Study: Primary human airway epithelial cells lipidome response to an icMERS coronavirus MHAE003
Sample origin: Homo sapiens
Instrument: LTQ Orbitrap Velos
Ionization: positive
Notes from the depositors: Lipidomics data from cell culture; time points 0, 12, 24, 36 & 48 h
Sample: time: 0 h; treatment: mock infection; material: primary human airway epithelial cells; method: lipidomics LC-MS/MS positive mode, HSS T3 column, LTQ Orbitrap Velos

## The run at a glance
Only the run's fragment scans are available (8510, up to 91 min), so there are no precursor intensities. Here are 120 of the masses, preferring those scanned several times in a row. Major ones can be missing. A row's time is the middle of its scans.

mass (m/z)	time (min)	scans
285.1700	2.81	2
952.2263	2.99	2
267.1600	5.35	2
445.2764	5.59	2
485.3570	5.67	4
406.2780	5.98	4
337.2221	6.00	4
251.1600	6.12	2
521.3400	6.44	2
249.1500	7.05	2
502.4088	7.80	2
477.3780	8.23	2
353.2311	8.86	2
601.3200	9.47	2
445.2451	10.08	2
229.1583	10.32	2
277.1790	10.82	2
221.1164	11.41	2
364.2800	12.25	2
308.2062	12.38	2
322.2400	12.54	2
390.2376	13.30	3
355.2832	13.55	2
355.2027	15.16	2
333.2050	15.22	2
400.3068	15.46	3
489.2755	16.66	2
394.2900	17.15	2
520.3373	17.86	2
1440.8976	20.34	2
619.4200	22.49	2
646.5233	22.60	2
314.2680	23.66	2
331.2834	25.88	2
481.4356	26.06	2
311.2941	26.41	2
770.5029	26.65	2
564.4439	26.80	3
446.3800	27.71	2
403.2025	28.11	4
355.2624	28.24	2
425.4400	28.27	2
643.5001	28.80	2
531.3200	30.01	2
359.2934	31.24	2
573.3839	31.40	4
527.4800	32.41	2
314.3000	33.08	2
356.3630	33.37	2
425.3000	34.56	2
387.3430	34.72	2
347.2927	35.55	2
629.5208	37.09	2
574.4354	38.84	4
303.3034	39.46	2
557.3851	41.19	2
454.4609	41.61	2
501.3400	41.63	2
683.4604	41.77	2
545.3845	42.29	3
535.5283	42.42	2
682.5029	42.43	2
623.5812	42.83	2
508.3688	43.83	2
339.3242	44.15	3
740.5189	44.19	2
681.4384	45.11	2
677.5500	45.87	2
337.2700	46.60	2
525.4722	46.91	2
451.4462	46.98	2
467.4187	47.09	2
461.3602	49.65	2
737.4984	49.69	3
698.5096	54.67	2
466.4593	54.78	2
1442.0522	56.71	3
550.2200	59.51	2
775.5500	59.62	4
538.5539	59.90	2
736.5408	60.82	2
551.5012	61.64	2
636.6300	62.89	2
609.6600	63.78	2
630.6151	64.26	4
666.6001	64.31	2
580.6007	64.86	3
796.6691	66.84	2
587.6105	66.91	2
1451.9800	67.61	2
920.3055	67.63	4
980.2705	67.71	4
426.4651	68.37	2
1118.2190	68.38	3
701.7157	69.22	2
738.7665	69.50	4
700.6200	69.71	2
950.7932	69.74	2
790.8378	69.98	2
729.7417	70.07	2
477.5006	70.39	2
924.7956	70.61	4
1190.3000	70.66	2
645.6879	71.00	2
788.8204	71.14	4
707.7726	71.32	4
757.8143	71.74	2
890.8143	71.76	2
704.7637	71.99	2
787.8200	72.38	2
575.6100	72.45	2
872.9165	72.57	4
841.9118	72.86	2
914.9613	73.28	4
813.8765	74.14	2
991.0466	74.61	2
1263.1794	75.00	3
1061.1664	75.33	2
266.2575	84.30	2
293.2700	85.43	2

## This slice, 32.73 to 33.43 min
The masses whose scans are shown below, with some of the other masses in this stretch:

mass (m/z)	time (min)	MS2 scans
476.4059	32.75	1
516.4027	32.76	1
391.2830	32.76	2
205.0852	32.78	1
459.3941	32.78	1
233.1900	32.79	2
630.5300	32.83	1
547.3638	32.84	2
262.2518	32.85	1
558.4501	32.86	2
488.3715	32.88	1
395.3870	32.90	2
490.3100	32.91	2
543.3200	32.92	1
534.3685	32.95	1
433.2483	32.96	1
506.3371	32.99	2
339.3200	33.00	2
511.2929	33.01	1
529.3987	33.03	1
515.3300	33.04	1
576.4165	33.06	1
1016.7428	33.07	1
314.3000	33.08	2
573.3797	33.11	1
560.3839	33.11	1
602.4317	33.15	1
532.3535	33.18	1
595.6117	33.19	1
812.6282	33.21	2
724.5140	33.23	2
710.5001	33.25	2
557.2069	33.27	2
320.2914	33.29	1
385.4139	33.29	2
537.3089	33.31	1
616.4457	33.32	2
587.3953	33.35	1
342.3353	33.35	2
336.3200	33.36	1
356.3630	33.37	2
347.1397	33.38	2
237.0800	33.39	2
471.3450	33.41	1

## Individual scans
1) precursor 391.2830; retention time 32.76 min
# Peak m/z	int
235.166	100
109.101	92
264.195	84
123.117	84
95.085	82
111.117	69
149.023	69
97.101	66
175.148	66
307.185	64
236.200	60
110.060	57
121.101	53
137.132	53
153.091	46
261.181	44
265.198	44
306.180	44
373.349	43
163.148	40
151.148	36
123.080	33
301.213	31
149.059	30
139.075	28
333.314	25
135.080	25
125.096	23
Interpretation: Ion C24H39O4+, likely [M+H]+ of C24H38O4; structure open. Estimated probability 0.77.
Peak formulas, by exact mass:
95.085 = C7H11+
97.101 = C7H13+
109.101 = C8H13+
111.117 = C8H15+
121.101 = C9H13+
123.080 = C8H11O+
123.117 = C9H15+
125.096 = C8H13O+
135.080 = C9H11O+
137.132 = C10H17+
139.075 = C8H11O2+
149.023 = C8H5O3+
149.059 = C9H9O2+
151.148 = C11H19+
153.091 = C9H13O2+
163.148 = C12H19+
175.148 = C13H19+
306.180 = C18H26O4+•

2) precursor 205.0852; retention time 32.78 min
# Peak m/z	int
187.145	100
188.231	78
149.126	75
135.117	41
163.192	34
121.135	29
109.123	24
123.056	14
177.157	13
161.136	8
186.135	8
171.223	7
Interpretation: Ion formula C12H13O3+; adduct and structure open. This scan alone may not settle the call. Some main peaks are unassigned, so the spectrum may be mixed.

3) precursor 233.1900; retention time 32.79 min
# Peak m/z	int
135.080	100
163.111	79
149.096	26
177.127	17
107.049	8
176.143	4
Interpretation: Ion formula C16H25O+; adduct and structure open. Estimated probability 1.00.
Chance of each structure for C16H24O [M+H]+:
0.06 6-ethoxy-1,1,4,4-tetramethyl-2,3-dihydronaphthalene, CCOc1ccc2c(c1)C(C)(C)CCC2(C)C
0.05 3-ethyl-5,5,8,8-tetramethyl-6,7-dihydronaphthalen-2-ol, CCc1cc2c(cc1O)C(C)(C)CCC2(C)C
0.89 none of these
Peak formulas, by exact mass:
107.049 = C7H7O+
135.080 = C9H11O+
149.096 = C10H13O+
163.111 = C11H15O+
177.127 = C12H17O+

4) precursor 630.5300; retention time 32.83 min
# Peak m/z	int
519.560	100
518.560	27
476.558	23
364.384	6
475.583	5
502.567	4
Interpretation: Reads as inorganic or metal-containing ion. This scan alone may not settle the call. Estimated probability 0.66.

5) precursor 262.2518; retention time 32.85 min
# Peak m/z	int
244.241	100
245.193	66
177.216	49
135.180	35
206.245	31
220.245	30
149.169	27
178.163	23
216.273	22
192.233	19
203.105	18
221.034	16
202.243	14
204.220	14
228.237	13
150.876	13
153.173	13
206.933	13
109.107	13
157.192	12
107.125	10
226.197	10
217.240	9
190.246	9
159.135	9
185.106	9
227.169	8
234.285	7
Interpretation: Best ion formula, uncertain: C18H32N+. This scan alone may not settle the call.

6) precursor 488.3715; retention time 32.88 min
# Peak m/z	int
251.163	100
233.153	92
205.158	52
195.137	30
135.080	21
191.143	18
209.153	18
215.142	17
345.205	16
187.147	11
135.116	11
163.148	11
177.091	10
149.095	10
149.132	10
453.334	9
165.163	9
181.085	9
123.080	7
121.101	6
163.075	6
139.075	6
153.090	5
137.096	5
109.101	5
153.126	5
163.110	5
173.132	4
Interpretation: Ion C30H50NO4+, likely [M+NH4]+ of C30H46O4; structure open. Estimated probability 0.98.
Peak formulas, by exact mass:
109.101 = C8H13+
121.101 = C9H13+
123.080 = C8H11O+
135.080 = C9H11O+
135.116 = C10H15+
137.096 = C9H13O+
139.075 = C8H11O2+
149.095 = C10H13O+
149.132 = C11H17+
153.090 = C9H13O2+
153.126 = C10H17O+
163.075 = C10H11O2+
163.110 = C11H15O+
163.148 = C12H19+
165.163 = C12H21+
173.132 = C13H17+
177.091 = C11H13O2+
181.085 = C10H13O3+
187.147 = C14H19+
191.143 = C13H19O+
195.137 = C12H19O2+
205.158 = C14H21O+
209.153 = C13H21O2+
215.142 = C15H19O+
233.153 = C15H21O2+
251.163 = C15H23O3+
345.205 = C21H29O4+
453.334 = C30H45O3+

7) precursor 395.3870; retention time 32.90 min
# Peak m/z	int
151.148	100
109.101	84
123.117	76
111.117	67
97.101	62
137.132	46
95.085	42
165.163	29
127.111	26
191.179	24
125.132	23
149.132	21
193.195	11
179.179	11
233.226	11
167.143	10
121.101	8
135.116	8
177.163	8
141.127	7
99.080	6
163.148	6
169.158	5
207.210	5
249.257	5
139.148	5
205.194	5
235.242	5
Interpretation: Ion C26H51O2+, likely [M+H]+ of C26H50O2; structure open. Estimated probability 0.81.
Peak formulas, by exact mass:
95.085 = C7H11+
97.101 = C7H13+
99.080 = C6H11O+
109.101 = C8H13+
111.117 = C8H15+
121.101 = C9H13+
123.117 = C9H15+
125.132 = C9H17+
127.111 = C8H15O+
135.116 = C10H15+
137.132 = C10H17+
139.148 = C10H19+
141.127 = C9H17O+
149.132 = C11H17+
151.148 = C11H19+
163.148 = C12H19+
165.163 = C12H21+
167.143 = C11H19O+
169.158 = C11H21O+
177.163 = C13H21+
179.179 = C13H23+
191.179 = C14H23+
193.195 = C14H25+
205.194 = C15H25+
207.210 = C15H27+
235.242 = C17H31+
249.257 = C18H33+

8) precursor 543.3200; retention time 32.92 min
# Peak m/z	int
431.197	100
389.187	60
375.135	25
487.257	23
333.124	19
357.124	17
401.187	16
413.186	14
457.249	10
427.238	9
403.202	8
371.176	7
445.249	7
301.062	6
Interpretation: Mass differences fit C4H8 to 487.257. Candidate ion formulas, none certain: C32H48O5P+, score 0.09. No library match.

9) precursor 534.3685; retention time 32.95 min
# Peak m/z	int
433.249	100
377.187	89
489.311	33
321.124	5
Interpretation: Mass differences fit C2H7N to 489.311. Candidate ion formulas, none certain: C31H53NO4P+, score 0.26. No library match.

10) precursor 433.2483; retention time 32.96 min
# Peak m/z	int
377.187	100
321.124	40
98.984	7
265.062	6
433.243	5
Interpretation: Ion C25H38O4P+, likely [M+H]+ of C25H37O4P; structure open. Estimated probability 0.85.
Peak formulas, by exact mass:
98.984 = H4O4P+
265.062 = C13H14O4P+
321.124 = C17H22O4P+
377.187 = C21H30O4P+

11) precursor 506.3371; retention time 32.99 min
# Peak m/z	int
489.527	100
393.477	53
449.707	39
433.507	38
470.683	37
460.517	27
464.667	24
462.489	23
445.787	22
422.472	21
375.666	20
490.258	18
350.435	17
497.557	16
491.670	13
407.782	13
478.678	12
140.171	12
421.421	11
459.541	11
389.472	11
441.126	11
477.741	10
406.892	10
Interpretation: Best ion formula, uncertain: C29H49NO4P+. This ion alone may not settle the call.

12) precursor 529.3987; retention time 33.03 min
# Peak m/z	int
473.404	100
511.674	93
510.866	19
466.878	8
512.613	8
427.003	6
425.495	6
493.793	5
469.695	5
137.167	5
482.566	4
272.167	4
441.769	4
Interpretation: Best ion formula, uncertain: C32H53N2O4+. Some main peaks are unassigned, so the spectrum may be mixed.

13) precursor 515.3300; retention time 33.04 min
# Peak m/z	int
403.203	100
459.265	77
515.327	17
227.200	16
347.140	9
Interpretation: Ion C31H48O4P+, likely [M+H]+ of C31H47O4P; structure open. Estimated probability 0.85.
Peak formulas, by exact mass:
347.140 = C19H24O4P+
403.203 = C23H32O4P+
459.265 = C27H40O4P+
515.327 = C31H48O4P+ (precursor)

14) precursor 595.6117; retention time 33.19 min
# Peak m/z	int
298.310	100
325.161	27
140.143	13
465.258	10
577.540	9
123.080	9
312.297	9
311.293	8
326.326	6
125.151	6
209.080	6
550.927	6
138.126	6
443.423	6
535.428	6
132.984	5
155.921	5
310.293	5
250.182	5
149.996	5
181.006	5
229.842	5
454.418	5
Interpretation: Best ion formula, uncertain: C38H79N2O2+. Estimated probability 0.73.
Peak formulas, by exact mass:
123.080 = C8H11O+
138.126 = C9H16N+
140.143 = C9H18N+
298.310 = C19H40NO+
311.293 = C20H39O2+

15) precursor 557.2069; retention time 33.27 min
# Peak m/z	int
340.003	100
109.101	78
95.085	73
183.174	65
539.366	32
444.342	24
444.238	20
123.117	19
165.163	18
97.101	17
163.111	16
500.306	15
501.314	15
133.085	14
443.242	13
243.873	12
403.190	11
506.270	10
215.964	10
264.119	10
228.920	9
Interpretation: Small ions: 165.163 C12H21+, 123.117 C9H15+, 109.101 C8H13+, 97.101 C7H13+, 95.085 C7H11+. No confident formula. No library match.

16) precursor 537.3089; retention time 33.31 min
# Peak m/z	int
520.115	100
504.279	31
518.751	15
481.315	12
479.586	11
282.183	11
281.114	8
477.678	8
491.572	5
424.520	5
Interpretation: Best ion formula, uncertain: C31H47NaO4P+. This ion alone may not settle the call.

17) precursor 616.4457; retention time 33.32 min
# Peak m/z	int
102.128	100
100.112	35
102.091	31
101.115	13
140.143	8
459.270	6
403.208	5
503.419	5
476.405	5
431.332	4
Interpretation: Small ions: 140.143 C9H18N+, 102.128 C6H16N+, 100.112 C6H14N+. No confident formula. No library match.

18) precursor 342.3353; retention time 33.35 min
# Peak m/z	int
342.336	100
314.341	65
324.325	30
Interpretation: Ion C21H44NO2+, likely [M+H]+ of C21H43NO2; structure open. Estimated probability 0.89.
Peak formulas, by exact mass:
314.341 = C20H44NO+
324.325 = C21H42NO+
342.336 = C21H44NO2+ (precursor)

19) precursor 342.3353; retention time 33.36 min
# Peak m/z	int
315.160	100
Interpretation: Best ion formula, uncertain: C21H44NO2+. Some main peaks are unassigned, so the spectrum may be mixed.

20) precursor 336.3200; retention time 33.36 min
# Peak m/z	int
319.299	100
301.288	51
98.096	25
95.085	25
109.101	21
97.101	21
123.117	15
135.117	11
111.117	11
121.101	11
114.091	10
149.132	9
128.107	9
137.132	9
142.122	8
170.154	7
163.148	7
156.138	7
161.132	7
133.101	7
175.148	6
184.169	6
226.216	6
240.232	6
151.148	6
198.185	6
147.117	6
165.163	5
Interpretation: Small ions: 135.117 C10H15+, 133.101 C10H13+, 123.117 C9H15+, 121.101 C9H13+, 111.117 C8H15+, 109.101 C8H13+, 98.096 C6H12N+, 97.101 C7H13+, 95.085 C7H11+. No confident formula. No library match.

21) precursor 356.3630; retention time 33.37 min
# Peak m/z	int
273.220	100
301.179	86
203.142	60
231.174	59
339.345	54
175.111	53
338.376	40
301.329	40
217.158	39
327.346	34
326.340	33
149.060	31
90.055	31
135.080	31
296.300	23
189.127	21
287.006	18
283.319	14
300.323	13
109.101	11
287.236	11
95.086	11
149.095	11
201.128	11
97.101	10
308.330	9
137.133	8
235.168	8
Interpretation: Small ions: 137.133 C10H17+, 109.101 C8H13+, 97.101 C7H13+, 95.086 C7H11+, 90.055 C3H8NO2+. No confident formula. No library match.

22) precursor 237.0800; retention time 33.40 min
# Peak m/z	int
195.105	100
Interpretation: Best ion formula, uncertain: C10H13N4OS+. This scan alone may not settle the call. Some main peaks are unassigned, so the spectrum may be mixed.

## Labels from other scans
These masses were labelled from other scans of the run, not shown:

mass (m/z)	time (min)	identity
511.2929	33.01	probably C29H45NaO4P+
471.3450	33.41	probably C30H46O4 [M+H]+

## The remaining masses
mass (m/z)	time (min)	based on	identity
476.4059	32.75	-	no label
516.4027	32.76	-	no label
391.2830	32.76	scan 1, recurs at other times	probably C24H38O4 [M+H]+ (perhaps background, or a peak's tail)
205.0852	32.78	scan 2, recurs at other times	probably C12H13O3+ (the spectrum may be mixed) (perhaps background, or a peak's tail)
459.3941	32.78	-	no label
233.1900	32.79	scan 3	C16H25O+
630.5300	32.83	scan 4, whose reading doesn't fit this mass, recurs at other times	no label (perhaps background, or a peak's tail)
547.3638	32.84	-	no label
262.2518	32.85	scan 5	tentatively C18H32N+
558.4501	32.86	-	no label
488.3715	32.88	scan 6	probably C30H46O4 [M+NH4]+
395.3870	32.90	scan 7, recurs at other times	probably C26H50O2 [M+H]+ (perhaps background, or a peak's tail)
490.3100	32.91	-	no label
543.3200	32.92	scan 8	no label
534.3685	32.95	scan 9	no label
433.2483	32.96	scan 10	probably C25H37O4P [M+H]+
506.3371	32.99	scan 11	tentatively C29H49NO4P+
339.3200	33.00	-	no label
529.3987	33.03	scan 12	tentatively C32H53N2O4+ (the spectrum may be mixed)
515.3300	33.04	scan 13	probably C31H47O4P [M+H]+
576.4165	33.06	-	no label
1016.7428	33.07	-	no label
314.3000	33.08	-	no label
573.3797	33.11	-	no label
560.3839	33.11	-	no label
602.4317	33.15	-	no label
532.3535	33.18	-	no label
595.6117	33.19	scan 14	tentatively C38H79N2O2+
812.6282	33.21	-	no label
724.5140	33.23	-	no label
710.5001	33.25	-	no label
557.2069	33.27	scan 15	no label
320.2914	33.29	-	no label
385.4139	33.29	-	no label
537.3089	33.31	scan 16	tentatively C31H47NaO4P+
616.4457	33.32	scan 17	no label
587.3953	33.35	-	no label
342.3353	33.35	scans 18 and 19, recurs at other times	probably C21H43NO2 [M+H]+ (perhaps background, or a peak's tail)
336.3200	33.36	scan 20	no label
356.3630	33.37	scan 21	no label
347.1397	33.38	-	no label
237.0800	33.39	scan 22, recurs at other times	tentatively C10H13N4OS+ (the spectrum may be mixed) (perhaps background, or a peak's tail)